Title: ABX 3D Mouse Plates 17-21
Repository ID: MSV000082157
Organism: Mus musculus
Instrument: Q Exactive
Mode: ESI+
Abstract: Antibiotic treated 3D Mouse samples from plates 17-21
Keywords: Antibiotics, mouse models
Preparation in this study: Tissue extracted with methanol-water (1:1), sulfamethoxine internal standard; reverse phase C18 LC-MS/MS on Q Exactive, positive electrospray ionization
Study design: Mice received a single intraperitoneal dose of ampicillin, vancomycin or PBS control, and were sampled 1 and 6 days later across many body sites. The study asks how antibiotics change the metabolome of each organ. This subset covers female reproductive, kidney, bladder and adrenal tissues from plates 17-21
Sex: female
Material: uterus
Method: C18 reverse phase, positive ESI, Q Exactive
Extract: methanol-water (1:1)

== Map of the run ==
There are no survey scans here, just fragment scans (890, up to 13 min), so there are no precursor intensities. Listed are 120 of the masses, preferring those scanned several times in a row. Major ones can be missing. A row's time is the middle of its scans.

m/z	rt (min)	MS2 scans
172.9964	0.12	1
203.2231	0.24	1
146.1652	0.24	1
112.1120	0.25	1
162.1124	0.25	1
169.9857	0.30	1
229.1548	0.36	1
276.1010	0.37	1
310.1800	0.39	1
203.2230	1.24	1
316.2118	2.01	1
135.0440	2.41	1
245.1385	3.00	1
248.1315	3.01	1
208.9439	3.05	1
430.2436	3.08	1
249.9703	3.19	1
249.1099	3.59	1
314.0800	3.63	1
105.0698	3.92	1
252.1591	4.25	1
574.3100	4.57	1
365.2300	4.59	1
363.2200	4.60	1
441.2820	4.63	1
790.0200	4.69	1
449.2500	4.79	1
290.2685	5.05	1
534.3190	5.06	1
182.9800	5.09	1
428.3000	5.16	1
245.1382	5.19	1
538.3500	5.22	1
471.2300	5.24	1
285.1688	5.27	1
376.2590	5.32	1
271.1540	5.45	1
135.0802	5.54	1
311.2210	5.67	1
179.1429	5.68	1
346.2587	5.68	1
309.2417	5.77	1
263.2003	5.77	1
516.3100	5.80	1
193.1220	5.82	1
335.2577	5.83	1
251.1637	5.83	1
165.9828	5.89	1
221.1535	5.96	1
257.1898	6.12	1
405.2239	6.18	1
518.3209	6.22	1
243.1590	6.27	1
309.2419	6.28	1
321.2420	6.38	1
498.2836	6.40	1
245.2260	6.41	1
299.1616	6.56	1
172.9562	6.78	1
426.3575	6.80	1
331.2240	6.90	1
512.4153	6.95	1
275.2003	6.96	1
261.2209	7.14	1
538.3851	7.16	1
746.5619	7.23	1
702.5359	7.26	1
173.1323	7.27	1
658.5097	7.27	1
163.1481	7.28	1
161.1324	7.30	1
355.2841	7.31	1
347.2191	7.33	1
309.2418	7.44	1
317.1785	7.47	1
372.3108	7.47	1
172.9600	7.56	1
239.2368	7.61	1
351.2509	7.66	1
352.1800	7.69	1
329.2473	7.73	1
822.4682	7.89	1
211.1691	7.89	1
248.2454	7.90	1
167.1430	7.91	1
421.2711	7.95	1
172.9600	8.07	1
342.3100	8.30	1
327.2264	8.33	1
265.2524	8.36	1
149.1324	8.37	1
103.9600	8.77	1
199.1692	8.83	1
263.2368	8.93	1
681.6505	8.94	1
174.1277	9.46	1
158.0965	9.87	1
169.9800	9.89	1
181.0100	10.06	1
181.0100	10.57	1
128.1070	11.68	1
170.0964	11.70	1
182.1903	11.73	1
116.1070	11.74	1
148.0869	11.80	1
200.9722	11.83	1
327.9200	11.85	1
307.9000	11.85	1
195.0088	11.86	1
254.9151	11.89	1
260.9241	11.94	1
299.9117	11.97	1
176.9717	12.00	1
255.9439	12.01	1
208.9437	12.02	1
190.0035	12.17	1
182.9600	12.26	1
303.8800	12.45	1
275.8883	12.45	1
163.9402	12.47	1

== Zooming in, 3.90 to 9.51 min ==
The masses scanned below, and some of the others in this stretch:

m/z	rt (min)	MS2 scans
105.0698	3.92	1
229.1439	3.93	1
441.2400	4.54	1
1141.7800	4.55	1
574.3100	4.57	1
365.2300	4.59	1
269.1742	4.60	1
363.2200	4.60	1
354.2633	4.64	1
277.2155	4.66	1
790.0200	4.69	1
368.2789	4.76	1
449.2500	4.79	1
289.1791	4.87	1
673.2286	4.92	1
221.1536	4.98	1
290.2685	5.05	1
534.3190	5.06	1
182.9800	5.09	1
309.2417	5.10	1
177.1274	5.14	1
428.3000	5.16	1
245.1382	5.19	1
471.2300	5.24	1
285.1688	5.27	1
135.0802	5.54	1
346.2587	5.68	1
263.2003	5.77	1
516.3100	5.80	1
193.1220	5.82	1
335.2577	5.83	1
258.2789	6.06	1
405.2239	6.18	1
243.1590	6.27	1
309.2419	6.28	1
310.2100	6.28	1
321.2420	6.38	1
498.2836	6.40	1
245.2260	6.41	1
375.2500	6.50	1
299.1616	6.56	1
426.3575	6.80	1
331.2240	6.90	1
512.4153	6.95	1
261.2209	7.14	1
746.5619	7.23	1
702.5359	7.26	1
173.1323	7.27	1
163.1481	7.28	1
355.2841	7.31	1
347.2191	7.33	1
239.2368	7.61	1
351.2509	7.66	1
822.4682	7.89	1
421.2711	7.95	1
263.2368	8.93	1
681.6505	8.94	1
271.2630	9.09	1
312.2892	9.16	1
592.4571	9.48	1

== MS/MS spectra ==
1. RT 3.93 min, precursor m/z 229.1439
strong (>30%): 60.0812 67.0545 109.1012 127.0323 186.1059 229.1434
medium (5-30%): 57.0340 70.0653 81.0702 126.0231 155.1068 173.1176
C12H21O4+; most likely C12H20O4 as [M+H]+. No structure assigned.

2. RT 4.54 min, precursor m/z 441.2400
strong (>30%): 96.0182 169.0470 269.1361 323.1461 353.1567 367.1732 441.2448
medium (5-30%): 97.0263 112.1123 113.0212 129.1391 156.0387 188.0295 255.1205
Fragments with one fitting formula: 129.1391 C7H17N2+, 112.1123 C7H14N+. No confident formula. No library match.

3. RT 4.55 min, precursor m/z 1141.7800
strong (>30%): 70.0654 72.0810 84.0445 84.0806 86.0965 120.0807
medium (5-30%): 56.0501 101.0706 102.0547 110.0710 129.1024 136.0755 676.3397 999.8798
Fragments with one fitting formula: 136.0755 C8H10NO+, 129.1024 C6H13N2O+, 120.0807 C8H10N+, 110.0710 C5H8N3+, 102.0547 C4H8NO2+, 101.0706 C4H9N2O+, 86.0965 C5H12N+, 84.0806 C5H10N+, 84.0445 C4H6NO+, 72.0810 C4H10N+, 70.0654 C4H8N+, 56.0501 C3H6N+. No confident formula. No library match.

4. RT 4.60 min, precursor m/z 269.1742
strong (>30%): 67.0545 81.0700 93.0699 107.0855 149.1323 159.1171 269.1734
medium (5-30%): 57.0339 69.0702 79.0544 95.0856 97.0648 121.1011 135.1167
Ion formula C15H25O4+; adduct and structure open. Estimated probability 1.00.
Peaks:
269.1734 C15H25O4+ precursor
159.1171 C12H15+
149.1323 C11H17+
135.1167 C10H15+
121.1011 C9H13+
107.0855 C8H11+
97.0648 C6H9O+
95.0856 C7H11+
93.0699 C7H9+
81.0700 C6H9+
79.0544 C6H7+
69.0702 C5H9+
67.0545 C5H7+
57.0339 C3H5O+

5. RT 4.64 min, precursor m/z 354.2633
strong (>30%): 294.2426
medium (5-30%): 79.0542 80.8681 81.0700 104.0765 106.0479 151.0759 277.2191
Ion formula C20H36NO4+; adduct and structure open. Estimated probability 0.99.
Peaks:
294.2426 C18H32NO2+ loss of C2H4O2
151.0759 C9H11O2+
81.0700 C6H9+
79.0542 C6H7+

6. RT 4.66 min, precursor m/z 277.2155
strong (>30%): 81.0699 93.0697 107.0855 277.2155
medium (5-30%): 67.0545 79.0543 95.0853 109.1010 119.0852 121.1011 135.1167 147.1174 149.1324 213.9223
Ion formula C18H29O2+; adduct and structure open. Estimated probability 1.00. Likely class: Fatty Acyls.
Peaks:
277.2155 C18H29O2+ precursor
149.1324 C11H17+
147.1174 C11H15+
135.1167 C10H15+
121.1011 C9H13+
119.0852 C9H11+
109.1010 C8H13+
107.0855 C8H11+
95.0853 C7H11+
93.0697 C7H9+
81.0699 C6H9+
79.0543 C6H7+
67.0545 C5H7+

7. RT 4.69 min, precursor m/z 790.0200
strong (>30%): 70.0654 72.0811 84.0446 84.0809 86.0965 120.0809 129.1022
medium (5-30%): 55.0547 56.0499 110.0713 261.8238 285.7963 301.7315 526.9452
Fragments with one fitting formula: 129.1022 C6H13N2O+, 120.0809 C8H10N+, 110.0713 C5H8N3+, 86.0965 C5H12N+, 84.0809 C5H10N+, 84.0446 C4H6NO+, 72.0811 C4H10N+, 70.0654 C4H8N+, 56.0499 C3H6N+, 55.0547 C4H7+. No confident formula. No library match.

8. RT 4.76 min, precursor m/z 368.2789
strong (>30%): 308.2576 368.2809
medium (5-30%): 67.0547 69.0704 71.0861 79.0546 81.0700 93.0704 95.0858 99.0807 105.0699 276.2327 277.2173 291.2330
Ion formula C21H38NO4+; adduct and structure open. Estimated probability 1.00.
Peaks:
368.2809 C21H38NO4+ precursor
308.2576 C19H34NO2+ loss of C2H4O2
276.2327 C18H30NO+ loss of C3H8O3
105.0699 C8H9+
99.0807 C6H11O+
95.0858 C7H11+
93.0704 C7H9+
81.0700 C6H9+
79.0546 C6H7+
71.0861 C5H11+
69.0704 C5H9+
67.0547 C5H7+

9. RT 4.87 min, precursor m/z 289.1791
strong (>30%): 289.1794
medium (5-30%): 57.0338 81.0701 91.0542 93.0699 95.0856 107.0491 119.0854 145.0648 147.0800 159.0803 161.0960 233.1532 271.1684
Ion formula C18H25O3+; adduct and structure open. Estimated probability 0.99.
Peaks:
289.1794 C18H25O3+ precursor
271.1684 C18H23O2+ loss of H2O
233.1532 C15H21O2+ loss of C3H4O
161.0960 C11H13O+
159.0803 C11H11O+
147.0800 C10H11O+
145.0648 C10H9O+
119.0854 C9H11+
107.0491 C7H7O+
95.0856 C7H11+
93.0699 C7H9+
91.0542 C7H7+
81.0701 C6H9+
57.0338 C3H5O+

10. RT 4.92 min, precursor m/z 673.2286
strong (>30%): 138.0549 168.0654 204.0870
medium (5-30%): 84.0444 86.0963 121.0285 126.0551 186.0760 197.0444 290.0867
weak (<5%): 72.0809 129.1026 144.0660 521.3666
Ion formula C25H41N2O19+; adduct and structure open. Estimated probability 1.00. Likely class: Organooxygen compounds.
Peaks:
290.0867 C11H16NO8+
204.0870 C8H14NO5+
197.0444 C9H9O5+
186.0760 C8H12NO4+
168.0654 C8H10NO3+
144.0660 C6H10NO3+
138.0549 C7H8NO2+
126.0551 C6H8NO2+
121.0285 C7H5O2+
86.0963 C5H12N+
84.0444 C4H6NO+
72.0809 C4H10N+
Ranked candidates for C25H42N2O20 [M+H-H2O]+:
beta-Neup5Gc-(2->6)-Galp-(1->4)-GlcpNAc, CC(=O)NC1C(O)OC(CO)C(OC2OC(COC3(C(=O)O)CC(O)C(NC(=O)CO)C(C(O)C(O)CO)O3)C(O)C(O)C2O)C1O 0.09
alpha-Neup5Gc-(2->3)-Galp-(1->4)-GlcNAcp, CC(=O)NC1C(O)OC(CO)C(OC2OC(CO)C(O)C(OC3(C(=O)O)CC(O)C(NC(=O)CO)C(C(O)C(O)CO)O3)C2O)C1O 0.04
none of these 0.87

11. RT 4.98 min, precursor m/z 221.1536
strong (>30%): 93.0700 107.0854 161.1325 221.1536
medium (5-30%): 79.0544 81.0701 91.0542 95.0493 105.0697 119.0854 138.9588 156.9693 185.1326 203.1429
Ion formula C14H21O2+; adduct and structure open. Estimated probability 1.00.
Peaks:
221.1536 C14H21O2+ precursor
203.1429 C14H19O+ loss of H2O
185.1326 C14H17+ loss of 2 H2O
161.1325 C12H17+ loss of C2H4O2
119.0854 C9H11+
107.0854 C8H11+
105.0697 C8H9+
95.0493 C6H7O+
93.0700 C7H9+
91.0542 C7H7+
81.0701 C6H9+
79.0544 C6H7+

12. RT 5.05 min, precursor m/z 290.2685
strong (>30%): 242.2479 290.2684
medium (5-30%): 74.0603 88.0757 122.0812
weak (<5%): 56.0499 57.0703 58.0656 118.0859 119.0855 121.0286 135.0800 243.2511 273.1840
Ion formula C16H36NO3+; adduct and structure open. Estimated probability 0.99. Likely class: Organonitrogen compounds.
Peaks:
290.2684 C16H36NO3+ precursor
242.2479 C15H32NO+ loss of CH4O2
122.0812 C4H12NO3+
119.0855 C9H11+
118.0859 C5H12NO2+
88.0757 C4H10NO+
74.0603 C3H8NO+
58.0656 C3H8N+
57.0703 C4H9+
56.0499 C3H6N+

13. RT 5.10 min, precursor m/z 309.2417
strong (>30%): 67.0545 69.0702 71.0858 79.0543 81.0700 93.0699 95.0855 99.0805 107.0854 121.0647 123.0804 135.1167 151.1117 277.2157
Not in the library, but it fragments like FA 18:3;O offset by +14.0157 = +CH2. Ion C19H33O3+, neutral C19H32O3. Probably one more CH2 (methylated form or homolog); the site is not known. Treat the relationship as a lead only.
Peaks:
277.2157 C18H29O2+ loss of CH4O
151.1117 C10H15O+
135.1167 C10H15+
123.0804 C8H11O+
121.0647 C8H9O+
107.0854 C8H11+
99.0805 C6H11O+
95.0855 C7H11+
93.0699 C7H9+
81.0700 C6H9+
79.0543 C6H7+
71.0858 C5H11+
69.0702 C5H9+
67.0545 C5H7+

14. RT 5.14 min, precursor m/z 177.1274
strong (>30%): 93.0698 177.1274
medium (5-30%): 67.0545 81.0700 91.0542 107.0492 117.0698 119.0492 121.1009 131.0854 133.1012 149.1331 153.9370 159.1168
Ion formula C12H17O+; adduct and structure open. Estimated probability 1.00.
Peaks:
177.1274 C12H17O+ precursor
159.1168 C12H15+ loss of H2O
149.1331 C11H17+ loss of CO
133.1012 C10H13+ loss of C2H4O
131.0854 C10H11+ loss of C2H6O
121.1009 C9H13+ loss of C3H4O
119.0492 C8H7O+ loss of C4H10
117.0698 C9H9+ loss of C3H8O
107.0492 C7H7O+ loss of C5H10
93.0698 C7H9+ loss of C5H8O
91.0542 C7H7+ loss of C5H10O
81.0700 C6H9+ loss of C6H8O
67.0545 C5H7+

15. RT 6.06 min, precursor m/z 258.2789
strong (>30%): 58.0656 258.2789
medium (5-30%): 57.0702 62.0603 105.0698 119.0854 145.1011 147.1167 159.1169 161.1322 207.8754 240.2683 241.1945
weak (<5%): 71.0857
Ion formula C16H36NO+; adduct and structure open. Estimated probability 0.98.
Peaks:
258.2789 C16H36NO+ precursor
240.2683 C16H34N+ loss of H2O
71.0857 C5H11+
62.0603 C2H8NO+
58.0656 C3H8N+
57.0702 C4H9+

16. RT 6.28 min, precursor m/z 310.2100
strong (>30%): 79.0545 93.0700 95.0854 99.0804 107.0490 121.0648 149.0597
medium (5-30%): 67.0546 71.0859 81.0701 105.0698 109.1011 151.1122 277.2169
Fragments with one fitting formula: 109.1011 C8H13+, 107.0490 C7H7O+, 105.0698 C8H9+, 99.0804 C6H11O+, 95.0854 C7H11+, 93.0700 C7H9+, 81.0701 C6H9+, 79.0545 C6H7+, 71.0859 C5H11+, 67.0546 C5H7+. No confident formula. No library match.

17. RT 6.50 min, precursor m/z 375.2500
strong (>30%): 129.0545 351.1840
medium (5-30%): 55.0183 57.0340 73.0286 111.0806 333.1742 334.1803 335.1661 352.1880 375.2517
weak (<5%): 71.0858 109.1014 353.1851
Ion formula C21H36NaO4+; adduct and structure open. Another ion of the same compound would help confirm this. Estimated probability 0.95.
Peaks:
375.2517 C21H36NaO4+ precursor
129.0545 C6H9O3+
111.0806 C7H11O+
73.0286 C3H5O2+
57.0340 C3H5O+
55.0183 C3H3O+

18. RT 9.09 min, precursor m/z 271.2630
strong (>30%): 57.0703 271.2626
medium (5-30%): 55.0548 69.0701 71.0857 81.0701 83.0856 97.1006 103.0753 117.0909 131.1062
C17H35O2+; most likely C17H34O2 as [M+H]+. No structure assigned. Estimated probability 0.98. Likely class: Fatty Acyls.
Peaks:
271.2626 C17H35O2+ precursor
131.1062 C7H15O2+
117.0909 C6H13O2+
103.0753 C5H11O2+
97.1006 C7H13+
83.0856 C6H11+
81.0701 C6H9+
71.0857 C5H11+
69.0701 C5H9+
57.0703 C4H9+
55.0548 C4H7+

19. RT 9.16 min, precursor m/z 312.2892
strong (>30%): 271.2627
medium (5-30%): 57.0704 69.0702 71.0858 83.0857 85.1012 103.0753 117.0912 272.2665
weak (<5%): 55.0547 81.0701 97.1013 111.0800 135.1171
Best ion formula, uncertain: C19H38NO2+. Estimated probability 0.75.
Peaks:
271.2627 C17H35O2+ loss of C2H3N
135.1171 C10H15+
117.0912 C6H13O2+
103.0753 C5H11O2+
97.1013 C7H13+
85.1012 C6H13+
83.0857 C6H11+
81.0701 C6H9+
71.0858 C5H11+
69.0702 C5H9+
57.0704 C4H9+
55.0547 C4H7+

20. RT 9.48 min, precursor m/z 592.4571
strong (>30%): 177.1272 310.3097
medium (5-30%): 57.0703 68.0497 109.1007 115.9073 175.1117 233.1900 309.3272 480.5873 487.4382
Formula candidates: C35H62NO6+ 0.89. Assuming C35H62NO6+: peaks explained: 310.3097 C20H40NO+, 233.1900 C16H25O+, 177.1272 C12H17O+, 175.1117 C12H15O+, 109.1007 C8H13+, 57.0703 C4H9+. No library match.

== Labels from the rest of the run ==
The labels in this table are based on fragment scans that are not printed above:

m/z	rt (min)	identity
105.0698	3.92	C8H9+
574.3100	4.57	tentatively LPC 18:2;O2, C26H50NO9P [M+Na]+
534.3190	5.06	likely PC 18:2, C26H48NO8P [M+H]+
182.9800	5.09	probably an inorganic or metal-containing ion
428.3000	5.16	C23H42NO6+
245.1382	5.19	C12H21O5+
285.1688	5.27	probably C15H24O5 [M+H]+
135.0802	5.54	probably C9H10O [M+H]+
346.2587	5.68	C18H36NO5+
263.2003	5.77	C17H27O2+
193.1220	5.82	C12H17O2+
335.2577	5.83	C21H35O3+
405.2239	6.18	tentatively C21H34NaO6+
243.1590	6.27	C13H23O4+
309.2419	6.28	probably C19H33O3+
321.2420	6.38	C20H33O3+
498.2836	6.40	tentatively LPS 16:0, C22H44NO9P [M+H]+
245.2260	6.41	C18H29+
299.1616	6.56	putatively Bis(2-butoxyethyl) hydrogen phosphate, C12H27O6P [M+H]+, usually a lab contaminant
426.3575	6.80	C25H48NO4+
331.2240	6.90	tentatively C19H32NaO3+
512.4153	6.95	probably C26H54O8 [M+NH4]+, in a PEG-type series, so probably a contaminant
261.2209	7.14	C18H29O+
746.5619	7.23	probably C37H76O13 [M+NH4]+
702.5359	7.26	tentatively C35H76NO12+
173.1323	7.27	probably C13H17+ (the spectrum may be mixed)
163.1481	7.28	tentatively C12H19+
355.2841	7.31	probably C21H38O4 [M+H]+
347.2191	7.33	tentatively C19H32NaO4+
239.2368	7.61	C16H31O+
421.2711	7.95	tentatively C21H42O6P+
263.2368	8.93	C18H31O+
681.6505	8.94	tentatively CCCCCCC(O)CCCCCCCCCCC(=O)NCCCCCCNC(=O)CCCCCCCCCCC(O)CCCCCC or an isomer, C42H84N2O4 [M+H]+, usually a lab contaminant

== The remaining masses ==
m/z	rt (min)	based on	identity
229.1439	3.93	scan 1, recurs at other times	probably C12H20O4 [M+H]+ (perhaps background, or a peak's tail)
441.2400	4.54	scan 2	not assigned
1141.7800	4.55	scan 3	not assigned
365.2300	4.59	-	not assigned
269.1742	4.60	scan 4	C15H25O4+
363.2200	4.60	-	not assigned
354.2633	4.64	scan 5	C20H36NO4+
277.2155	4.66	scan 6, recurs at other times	C18H29O2+ (perhaps background, or a peak's tail)
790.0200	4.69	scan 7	not assigned
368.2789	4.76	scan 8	C21H38NO4+
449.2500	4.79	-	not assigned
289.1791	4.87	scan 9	C18H25O3+
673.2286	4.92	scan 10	C25H41N2O19+
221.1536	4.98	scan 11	C14H21O2+
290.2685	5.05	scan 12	C16H36NO3+
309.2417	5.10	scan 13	C19H33O3+
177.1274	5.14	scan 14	C12H17O+
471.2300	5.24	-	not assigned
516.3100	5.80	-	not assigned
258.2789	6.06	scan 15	C16H36NO+
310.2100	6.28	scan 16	not assigned
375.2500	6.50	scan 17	probably C21H36NaO4+
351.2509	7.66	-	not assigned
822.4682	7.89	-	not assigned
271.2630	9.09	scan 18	probably C17H34O2 [M+H]+
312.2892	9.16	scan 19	tentatively C19H38NO2+
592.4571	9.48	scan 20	not assigned